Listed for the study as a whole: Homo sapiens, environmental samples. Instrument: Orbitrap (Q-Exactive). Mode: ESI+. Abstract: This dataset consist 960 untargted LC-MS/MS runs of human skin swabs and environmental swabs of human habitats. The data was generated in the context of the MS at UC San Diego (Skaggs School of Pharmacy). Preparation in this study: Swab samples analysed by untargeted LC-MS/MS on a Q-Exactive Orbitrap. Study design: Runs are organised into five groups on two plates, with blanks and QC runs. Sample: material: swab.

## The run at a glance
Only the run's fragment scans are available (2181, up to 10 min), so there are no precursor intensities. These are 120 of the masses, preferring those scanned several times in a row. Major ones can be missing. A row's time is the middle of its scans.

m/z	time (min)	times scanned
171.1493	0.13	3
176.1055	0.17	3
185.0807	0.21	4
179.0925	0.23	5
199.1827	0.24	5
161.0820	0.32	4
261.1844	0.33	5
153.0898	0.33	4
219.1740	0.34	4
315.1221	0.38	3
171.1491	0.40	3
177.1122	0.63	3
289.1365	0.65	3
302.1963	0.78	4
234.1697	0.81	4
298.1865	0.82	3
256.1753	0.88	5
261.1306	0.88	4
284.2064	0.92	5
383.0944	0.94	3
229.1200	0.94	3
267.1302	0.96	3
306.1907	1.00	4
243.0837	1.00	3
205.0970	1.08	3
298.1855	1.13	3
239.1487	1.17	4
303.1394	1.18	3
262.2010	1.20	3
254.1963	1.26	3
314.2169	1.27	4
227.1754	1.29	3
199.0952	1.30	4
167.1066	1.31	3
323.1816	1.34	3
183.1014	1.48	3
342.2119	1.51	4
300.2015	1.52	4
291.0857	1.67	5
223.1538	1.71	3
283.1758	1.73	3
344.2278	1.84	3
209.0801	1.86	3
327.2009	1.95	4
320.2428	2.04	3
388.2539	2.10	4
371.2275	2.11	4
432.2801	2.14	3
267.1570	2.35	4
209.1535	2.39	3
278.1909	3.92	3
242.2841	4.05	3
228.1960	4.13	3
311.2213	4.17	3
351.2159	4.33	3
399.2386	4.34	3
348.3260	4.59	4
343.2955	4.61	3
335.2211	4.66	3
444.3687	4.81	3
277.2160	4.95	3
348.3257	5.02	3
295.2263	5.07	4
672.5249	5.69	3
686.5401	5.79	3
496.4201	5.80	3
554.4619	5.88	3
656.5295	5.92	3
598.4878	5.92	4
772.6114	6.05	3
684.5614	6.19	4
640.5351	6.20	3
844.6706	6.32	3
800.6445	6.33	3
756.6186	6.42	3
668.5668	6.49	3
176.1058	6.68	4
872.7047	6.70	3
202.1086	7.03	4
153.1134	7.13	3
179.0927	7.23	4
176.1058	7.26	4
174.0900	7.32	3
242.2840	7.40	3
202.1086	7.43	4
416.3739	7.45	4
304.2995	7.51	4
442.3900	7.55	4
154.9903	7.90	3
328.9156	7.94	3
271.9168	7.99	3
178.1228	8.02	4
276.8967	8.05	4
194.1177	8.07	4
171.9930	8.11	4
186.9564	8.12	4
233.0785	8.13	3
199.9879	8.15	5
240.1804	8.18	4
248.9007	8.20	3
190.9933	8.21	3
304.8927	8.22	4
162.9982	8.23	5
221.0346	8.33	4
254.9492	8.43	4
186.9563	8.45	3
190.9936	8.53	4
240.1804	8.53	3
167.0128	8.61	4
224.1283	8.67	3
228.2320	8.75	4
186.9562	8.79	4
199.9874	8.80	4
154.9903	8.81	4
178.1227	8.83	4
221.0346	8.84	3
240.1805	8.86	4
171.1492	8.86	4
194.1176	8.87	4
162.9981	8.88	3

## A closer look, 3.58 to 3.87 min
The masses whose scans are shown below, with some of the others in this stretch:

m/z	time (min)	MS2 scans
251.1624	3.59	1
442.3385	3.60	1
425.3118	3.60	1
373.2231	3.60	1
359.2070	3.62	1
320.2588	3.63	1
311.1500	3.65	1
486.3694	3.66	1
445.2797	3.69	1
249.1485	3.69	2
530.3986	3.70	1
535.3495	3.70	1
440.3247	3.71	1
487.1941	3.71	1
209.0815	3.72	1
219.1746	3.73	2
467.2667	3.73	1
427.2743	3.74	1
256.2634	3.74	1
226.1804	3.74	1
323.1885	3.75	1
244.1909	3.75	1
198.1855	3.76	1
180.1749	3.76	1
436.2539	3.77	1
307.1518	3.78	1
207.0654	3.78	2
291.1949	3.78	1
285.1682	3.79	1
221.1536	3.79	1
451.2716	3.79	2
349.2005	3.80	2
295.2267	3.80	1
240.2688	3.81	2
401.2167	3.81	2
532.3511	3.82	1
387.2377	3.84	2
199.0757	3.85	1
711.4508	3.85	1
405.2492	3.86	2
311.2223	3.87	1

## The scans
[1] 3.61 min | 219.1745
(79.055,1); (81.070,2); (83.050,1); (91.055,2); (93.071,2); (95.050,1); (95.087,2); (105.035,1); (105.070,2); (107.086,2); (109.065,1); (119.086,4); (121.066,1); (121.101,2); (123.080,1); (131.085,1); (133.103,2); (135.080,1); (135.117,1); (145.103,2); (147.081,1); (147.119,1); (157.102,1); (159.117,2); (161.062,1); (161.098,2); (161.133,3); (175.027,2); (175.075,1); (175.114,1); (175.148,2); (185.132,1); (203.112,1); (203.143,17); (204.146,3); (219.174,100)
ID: Composition C15H23O+; not identified further. (p = 1.00).
Annotated peaks:
  79.055 C6H7+ (loss of C9H16O)
  81.070 C6H9+ (loss of C9H14O)
  83.050 C5H7O+ (loss of C10H16)
  91.055 C7H7+ (loss of C8H16O)
  95.050 C6H7O+ (loss of C9H16)
  105.070 C8H9+ (loss of C7H14O)
  107.086 C8H11+ (loss of C7H12O)
  109.065 C7H9O+ (loss of C8H14)
  119.086 C9H11+ (loss of C6H12O)
  121.101 C9H13+ (loss of C6H10O)
  123.080 C8H11O+ (loss of C7H12)
  131.085 C10H11+ (loss of C5H12O)
  135.080 C9H11O+ (loss of C6H12)
  135.117 C10H15+ (loss of C5H8O)
  147.081 C10H11O+ (loss of C5H12)
  157.102 C12H13+
  159.117 C12H15+ (loss of C3H8O)
  161.133 C12H17+ (loss of C3H6O)
  175.148 C13H19+ (loss of C2H4O)
  185.132 C14H17+
  203.143 C14H19O+ (loss of CH4)
  219.174 C15H23O+ precursor

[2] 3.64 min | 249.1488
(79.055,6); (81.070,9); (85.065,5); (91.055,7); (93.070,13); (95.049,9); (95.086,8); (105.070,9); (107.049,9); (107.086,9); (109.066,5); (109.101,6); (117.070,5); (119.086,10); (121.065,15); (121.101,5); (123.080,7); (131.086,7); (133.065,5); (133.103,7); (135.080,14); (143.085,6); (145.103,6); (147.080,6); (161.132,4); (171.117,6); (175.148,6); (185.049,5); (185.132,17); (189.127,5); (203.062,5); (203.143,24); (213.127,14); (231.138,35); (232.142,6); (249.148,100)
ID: Composition C15H21O3+; not identified further. (p = 0.92).
Annotated peaks:
  79.055 C6H7+ (loss of C9H14O3)
  81.070 C6H9+ (loss of C9H12O3)
  85.065 C5H9O+ (loss of C10H12O2)
  91.055 C7H7+ (loss of C8H14O3)
  93.070 C7H9+ (loss of C8H12O3)
  95.049 C6H7O+ (loss of C9H14O2)
  95.086 C7H11+ (loss of C8H10O3)
  105.070 C8H9+ (loss of C7H12O3)
  107.049 C7H7O+ (loss of C8H14O2)
  107.086 C8H11+ (loss of C7H10O3)
  109.101 C8H13+ (loss of C7H8O3)
  117.070 C9H9+ (loss of C6H12O3)
  119.086 C9H11+ (loss of C6H10O3)
  121.065 C8H9O+ (loss of C7H12O2)
  121.101 C9H13+ (loss of C6H8O3)
  123.080 C8H11O+ (loss of C7H10O2)
  131.086 C10H11+ (loss of C5H10O3)
  133.065 C9H9O+ (loss of C6H12O2)
  135.080 C9H11O+ (loss of C6H10O2)
  143.085 C11H11+ (loss of C4H10O3)
  147.080 C10H11O+ (loss of C5H10O2)
  161.132 C12H17+ (loss of C3H4O3)
  171.117 C13H15+ (loss of C2H6O3)
  175.148 C13H19+ (loss of C2H2O3)
  185.132 C14H17+ (loss of CH2O2 + H2O)
  189.127 C13H17O+ (loss of C2H4O2)
  203.143 C14H19O+ (loss of CH2O2)
  213.127 C15H17O+ (loss of 2 H2O)
  231.138 C15H19O2+ (loss of H2O)
  249.148 C15H21O3+ precursor

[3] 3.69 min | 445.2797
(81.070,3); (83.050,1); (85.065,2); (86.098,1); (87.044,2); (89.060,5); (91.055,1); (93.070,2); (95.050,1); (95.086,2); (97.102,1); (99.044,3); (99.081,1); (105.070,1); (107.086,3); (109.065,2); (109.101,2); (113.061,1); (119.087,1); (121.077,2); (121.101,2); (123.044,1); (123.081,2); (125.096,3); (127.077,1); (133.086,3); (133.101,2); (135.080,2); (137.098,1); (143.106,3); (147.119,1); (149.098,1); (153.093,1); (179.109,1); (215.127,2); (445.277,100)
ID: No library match. No confident formula. By mass alone: 123.081 C8H11O+, 123.044 C7H7O2+, 121.101 C9H13+, 121.077 C7H9N2+, 109.101 C8H13+, 109.065 C7H9O+, 107.086 C8H11+, 105.070 C8H9+, 99.081 C6H11O+, 99.044 C5H7O2+, 97.102 C7H13+, 95.086 C7H11+, 95.050 C6H7O+, 93.070 C7H9+, 89.060 C4H9O2+, 87.044 C4H7O2+, 85.065 C5H9O+, 83.050 C5H7O+, 81.070 C6H9+. Possible markers: 89.060 (polyethylene glycol unit).

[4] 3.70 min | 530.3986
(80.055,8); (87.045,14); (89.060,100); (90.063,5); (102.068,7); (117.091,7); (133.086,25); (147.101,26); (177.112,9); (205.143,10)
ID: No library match. No confident formula. By mass alone: 89.060 C4H9O2+, 87.045 C4H7O2+. Possible markers: 89.060 (polyethylene glycol unit).

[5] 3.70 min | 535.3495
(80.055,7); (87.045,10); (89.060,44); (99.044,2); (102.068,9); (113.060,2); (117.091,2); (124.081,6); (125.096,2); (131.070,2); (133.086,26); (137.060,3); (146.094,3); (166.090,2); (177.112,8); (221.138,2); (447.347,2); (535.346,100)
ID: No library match. Tentative formulas, best first: C26H52N2O7P+ 0.17. By mass alone: 89.060 C4H9O2+, 87.045 C4H7O2+. Possible markers: 89.060 (polyethylene glycol unit).

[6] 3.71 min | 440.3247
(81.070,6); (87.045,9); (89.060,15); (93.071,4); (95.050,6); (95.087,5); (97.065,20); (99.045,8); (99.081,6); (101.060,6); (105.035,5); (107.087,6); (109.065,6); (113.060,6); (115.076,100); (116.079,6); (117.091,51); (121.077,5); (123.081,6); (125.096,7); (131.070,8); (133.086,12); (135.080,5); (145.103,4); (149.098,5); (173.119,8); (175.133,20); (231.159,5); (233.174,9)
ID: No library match. No confident formula. By mass alone: 125.096 C8H13O+, 123.081 C8H11O+, 115.076 C6H11O2+, 113.060 C6H9O2+, 109.065 C7H9O+, 101.060 C5H9O2+, 99.081 C6H11O+, 99.045 C5H7O2+, 97.065 C6H9O+, 95.050 C6H7O+, 89.060 C4H9O2+, 87.045 C4H7O2+, 81.070 C6H9+.

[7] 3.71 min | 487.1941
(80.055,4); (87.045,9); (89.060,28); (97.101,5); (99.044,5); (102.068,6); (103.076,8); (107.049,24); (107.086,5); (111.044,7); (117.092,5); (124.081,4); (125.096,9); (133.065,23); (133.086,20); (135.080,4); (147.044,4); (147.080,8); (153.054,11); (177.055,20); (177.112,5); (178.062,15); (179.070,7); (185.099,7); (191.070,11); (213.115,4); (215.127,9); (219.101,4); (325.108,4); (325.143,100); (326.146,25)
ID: Ion formula probably C26H31O9+. A better scan would help confirm this. (p = 0.72).
Annotated peaks:
  87.045 C4H7O2+
  89.060 C4H9O2+
  97.101 C7H13+
  99.044 C5H7O2+
  103.076 C5H11O2+
  107.049 C7H7O+
  107.086 C8H11+
  111.044 C6H7O2+
  125.096 C8H13O+
  133.065 C9H9O+
  135.080 C9H11O+
  147.044 C9H7O2+
  147.080 C10H11O+
  153.054 C8H9O3+
  177.055 C10H9O3+
  177.112 C8H17O4+
  178.062 C10H10O3+•
  179.070 C10H11O3+
  191.070 C11H11O3+
  215.127 C11H19O4+
  219.101 C13H15O3+
  325.108 C19H17O5+ (loss of C7H14O4)
  325.143 C20H21O4+ (loss of C6H10O5)

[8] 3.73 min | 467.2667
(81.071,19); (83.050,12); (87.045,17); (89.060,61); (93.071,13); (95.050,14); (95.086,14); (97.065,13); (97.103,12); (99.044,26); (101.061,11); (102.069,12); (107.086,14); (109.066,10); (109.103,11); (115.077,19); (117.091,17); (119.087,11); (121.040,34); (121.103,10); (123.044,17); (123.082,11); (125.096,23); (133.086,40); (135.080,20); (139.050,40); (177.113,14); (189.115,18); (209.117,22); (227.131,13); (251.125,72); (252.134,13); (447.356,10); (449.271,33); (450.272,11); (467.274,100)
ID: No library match. No confident formula. By mass alone: 139.050 C6H7N2O2+, 117.091 C6H13O2+, 107.086 C8H11+, 99.044 C5H7O2+, 97.065 C6H9O+, 95.086 C7H11+, 95.050 C6H7O+, 93.071 C7H9+, 89.060 C4H9O2+, 87.045 C4H7O2+, 81.071 C6H9+. Possible markers: 89.060 (polyethylene glycol unit).

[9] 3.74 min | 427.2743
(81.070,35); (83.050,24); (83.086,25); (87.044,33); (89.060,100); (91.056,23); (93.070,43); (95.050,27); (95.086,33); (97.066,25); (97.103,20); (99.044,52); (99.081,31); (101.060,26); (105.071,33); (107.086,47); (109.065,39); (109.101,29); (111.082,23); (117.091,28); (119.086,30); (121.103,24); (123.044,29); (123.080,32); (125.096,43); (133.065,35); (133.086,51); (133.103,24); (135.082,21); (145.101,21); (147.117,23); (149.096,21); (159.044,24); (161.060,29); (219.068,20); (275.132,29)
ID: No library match. No confident formula. By mass alone: 147.117 C11H15+, 145.101 C11H13+, 125.096 C8H13O+, 119.086 C9H11+, 117.091 C6H13O2+, 109.101 C8H13+, 109.065 C7H9O+, 107.086 C8H11+, 101.060 C5H9O2+, 99.081 C6H11O+, 99.044 C5H7O2+, 95.086 C7H11+, 93.070 C7H9+, 89.060 C4H9O2+, 87.044 C4H7O2+, 83.086 C6H11+, 83.050 C5H7O+, 81.070 C6H9+. Possible markers: 89.060 (polyethylene glycol unit).

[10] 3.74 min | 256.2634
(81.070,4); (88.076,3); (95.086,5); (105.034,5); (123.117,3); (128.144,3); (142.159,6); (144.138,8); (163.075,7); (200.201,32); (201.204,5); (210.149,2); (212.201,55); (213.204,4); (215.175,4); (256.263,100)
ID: Likely formula C16H33NO ([M+H]+, ion C16H34NO+). (p = 0.75).
Annotated peaks:
  81.070 C6H9+
  88.076 C4H10NO+ (loss of C12H24)
  95.086 C7H11+
  123.117 C9H15+
  128.144 C8H18N+ (loss of C8H16O)
  142.159 C9H20N+ (loss of C7H14O)
  144.138 C8H18NO+ (loss of C8H16)
  200.201 C12H26NO+ (loss of C4H8)
  212.201 C13H26NO+ (loss of C3H8)
  256.263 C16H34NO+ precursor

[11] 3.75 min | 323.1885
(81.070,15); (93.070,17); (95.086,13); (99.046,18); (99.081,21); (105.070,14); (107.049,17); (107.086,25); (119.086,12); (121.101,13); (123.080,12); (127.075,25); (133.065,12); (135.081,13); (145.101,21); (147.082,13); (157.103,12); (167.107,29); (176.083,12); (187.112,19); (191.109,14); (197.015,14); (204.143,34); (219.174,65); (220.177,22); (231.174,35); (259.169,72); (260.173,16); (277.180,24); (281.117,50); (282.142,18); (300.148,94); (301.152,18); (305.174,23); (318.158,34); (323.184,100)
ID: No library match. No confident formula. By mass alone: 145.101 C11H13+, 121.101 C9H13+, 119.086 C9H11+, 107.086 C8H11+, 107.049 C7H7O+, 105.070 C8H9+, 99.081 C6H11O+, 95.086 C7H11+, 93.070 C7H9+, 81.070 C6H9+.

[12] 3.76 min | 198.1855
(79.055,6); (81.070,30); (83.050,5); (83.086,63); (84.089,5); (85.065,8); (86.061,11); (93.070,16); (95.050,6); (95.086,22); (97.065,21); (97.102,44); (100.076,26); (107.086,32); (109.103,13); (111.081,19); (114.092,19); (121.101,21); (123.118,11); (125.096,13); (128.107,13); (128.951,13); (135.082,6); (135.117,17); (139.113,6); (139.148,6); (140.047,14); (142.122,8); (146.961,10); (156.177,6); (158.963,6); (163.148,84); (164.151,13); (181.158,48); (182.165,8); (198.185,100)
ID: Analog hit: 3-hydroxylauric acid | CCCCCCCCCC(O)CC(=O)O | [M+H-H2O]+ | delta -0.9840 | +HN -O. That gives C12H24NO+. Probably O replaced by NH (such as acid to amide); the site is not known. The formula is firmer than the structure.
Annotated peaks:
  79.055 C6H7+
  81.070 C6H9+ (loss of C6H15NO)
  83.086 C6H11+ (loss of C6H13NO)
  85.065 C5H9O+ (loss of C7H15N)
  93.070 C7H9+
  95.050 C6H7O+
  95.086 C7H11+ (loss of C5H13NO)
  97.065 C6H9O+ (loss of C6H15N)
  97.102 C7H13+ (loss of C5H11NO)
  100.076 C5H10NO+ (loss of C7H14)
  107.086 C8H11+
  111.081 C7H11O+ (loss of C5H13N)
  114.092 C6H12NO+ (loss of C6H12)
  121.101 C9H13+
  125.096 C8H13O+ (loss of C4H11N)
  128.107 C7H14NO+ (loss of C5H10)
  135.117 C10H15+
  139.148 C10H19+ (loss of C2H5NO)
  142.122 C8H16NO+ (loss of C4H8)
  163.148 C12H19+ (loss of H2O + NH3)
  181.158 C12H21O+ (loss of NH3)
  198.185 C12H24NO+ precursor

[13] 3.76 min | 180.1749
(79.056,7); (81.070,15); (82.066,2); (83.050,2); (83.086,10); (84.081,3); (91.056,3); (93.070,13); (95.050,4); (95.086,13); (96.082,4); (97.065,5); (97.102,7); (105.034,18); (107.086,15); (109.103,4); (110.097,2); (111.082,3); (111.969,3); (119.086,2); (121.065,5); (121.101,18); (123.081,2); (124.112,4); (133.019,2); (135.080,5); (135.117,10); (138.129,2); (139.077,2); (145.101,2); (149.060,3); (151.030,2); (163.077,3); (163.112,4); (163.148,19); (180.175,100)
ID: Composition C12H22N+; not identified further. May be an in-source fragment. (p = 1.00).
Annotated peaks:
  81.070 C6H9+ (loss of C6H13N)
  83.086 C6H11+ (loss of C6H11N)
  84.081 C5H10N+ (loss of C7H12)
  93.070 C7H9+ (loss of C5H13N)
  95.086 C7H11+ (loss of C5H11N)
  97.102 C7H13+ (loss of C5H9N)
  107.086 C8H11+ (loss of C4H11N)
  110.097 C7H12N+ (loss of C5H10)
  121.101 C9H13+ (loss of C3H9N)
  124.112 C8H14N+ (loss of C4H8)
  135.117 C10H15+ (loss of C2H7N)
  163.148 C12H19+ (loss of NH3)
  180.175 C12H22N+ precursor

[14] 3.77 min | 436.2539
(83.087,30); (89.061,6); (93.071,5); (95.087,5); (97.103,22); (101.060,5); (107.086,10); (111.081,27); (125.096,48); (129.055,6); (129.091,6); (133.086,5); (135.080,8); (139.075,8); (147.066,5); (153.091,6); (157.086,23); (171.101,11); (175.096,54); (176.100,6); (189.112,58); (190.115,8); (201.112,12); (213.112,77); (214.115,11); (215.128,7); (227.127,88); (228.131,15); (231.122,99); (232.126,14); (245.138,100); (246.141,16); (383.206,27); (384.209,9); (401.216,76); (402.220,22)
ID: Ion formula probably C20H38NO9+.
Annotated peaks:
  101.060 C5H9O2+
  107.086 C8H11+
  111.081 C7H11O+
  125.096 C8H13O+
  129.055 C6H9O3+
  129.091 C7H13O2+
  135.080 C9H11O+
  139.075 C8H11O2+
  147.066 C6H11O4+
  153.091 C9H13O2+
  157.086 C8H13O3+
  171.101 C9H15O3+
  175.096 C8H15O4+
  189.112 C9H17O4+
  201.112 C10H17O4+
  213.112 C11H17O4+
  215.128 C11H19O4+
  227.127 C12H19O4+
  231.122 C11H19O5+
  245.138 C12H21O5+ (loss of C8H17NO4)
  383.206 C20H31O7+ (loss of 2 H2O + NH3)
  401.216 C20H33O8+ (loss of H2O + NH3)

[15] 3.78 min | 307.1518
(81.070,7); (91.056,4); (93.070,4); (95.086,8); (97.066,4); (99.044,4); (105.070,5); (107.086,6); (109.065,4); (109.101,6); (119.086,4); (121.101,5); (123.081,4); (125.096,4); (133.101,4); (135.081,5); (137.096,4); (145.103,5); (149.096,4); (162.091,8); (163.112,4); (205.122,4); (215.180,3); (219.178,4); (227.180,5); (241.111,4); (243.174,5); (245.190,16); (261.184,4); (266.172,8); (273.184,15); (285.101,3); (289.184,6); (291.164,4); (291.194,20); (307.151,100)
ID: Composition C15H24NaO5+; not identified further. A better scan would help confirm this.

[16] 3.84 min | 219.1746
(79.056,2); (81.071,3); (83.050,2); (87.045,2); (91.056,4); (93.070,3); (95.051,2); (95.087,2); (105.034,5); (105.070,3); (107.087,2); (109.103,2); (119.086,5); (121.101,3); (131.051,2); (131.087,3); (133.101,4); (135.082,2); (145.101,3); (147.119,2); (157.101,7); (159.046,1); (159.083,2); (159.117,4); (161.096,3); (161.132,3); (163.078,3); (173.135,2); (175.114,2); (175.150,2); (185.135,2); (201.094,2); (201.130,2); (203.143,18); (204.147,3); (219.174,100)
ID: Composition C15H23O+; not identified further. (p = 0.99).
Annotated peaks:
  93.070 C7H9+ (loss of C8H14O)
  105.034 C7H5O+ (loss of C8H18)
  105.070 C8H9+ (loss of C7H14O)
  119.086 C9H11+ (loss of C6H12O)
  121.101 C9H13+ (loss of C6H10O)
  145.101 C11H13+ (loss of C4H10O)
  157.101 C12H13+
  159.117 C12H15+ (loss of C3H8O)
  161.096 C11H13O+ (loss of C4H10)
  161.132 C12H17+ (loss of C3H6O)
  203.143 C14H19O+ (loss of CH4)
  219.174 C15H23O+ precursor

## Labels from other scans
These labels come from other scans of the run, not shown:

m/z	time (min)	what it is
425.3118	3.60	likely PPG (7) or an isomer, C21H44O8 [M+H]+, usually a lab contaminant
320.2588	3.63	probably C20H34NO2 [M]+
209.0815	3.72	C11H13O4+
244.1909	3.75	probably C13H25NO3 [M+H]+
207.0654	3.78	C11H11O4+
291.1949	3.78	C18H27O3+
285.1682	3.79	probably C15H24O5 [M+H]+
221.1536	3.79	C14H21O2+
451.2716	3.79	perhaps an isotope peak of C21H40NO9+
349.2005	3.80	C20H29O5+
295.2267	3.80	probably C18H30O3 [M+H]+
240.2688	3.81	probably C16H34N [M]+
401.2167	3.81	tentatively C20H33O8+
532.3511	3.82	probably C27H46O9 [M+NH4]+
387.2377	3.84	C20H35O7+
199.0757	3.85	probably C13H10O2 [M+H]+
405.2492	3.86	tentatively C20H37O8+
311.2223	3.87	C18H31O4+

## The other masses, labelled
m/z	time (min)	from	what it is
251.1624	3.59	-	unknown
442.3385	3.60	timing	probably [M+NH4]+ of the molecule that gives 425.3118 (likely PPG (7) or an isomer), usually a lab contaminant
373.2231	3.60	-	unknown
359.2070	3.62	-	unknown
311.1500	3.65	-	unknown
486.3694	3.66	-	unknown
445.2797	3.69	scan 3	unknown
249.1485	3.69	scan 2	C15H21O3+
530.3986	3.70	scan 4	unknown
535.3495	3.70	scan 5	unknown
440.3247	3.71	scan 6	unknown
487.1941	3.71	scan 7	tentatively C26H31O9+
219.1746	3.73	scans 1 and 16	C15H23O+
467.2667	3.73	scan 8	unknown
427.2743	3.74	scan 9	unknown
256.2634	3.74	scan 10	probably C16H33NO [M+H]+
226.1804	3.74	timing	probably [M+H-H2O]+ of the molecule that gives 244.1909 (C13H25NO3)
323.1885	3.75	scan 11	unknown
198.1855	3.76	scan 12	C12H24NO+
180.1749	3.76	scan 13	C12H22N+
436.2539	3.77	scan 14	tentatively C20H38NO9+
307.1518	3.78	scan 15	probably C15H24NaO5+
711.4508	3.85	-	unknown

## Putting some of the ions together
- At 3.60 min, 2 masses probably come from one molecule, likely PPG (7) or an isomer (C21H44O8), usually a lab contaminant: 425.3118 [M+H]+ and 442.3385 [M+NH4]+.
- At 3.75 min, 2 masses probably come from one molecule, C13H25NO3: 244.1909 [M+H]+ and 226.1804 [M+H-H2O]+.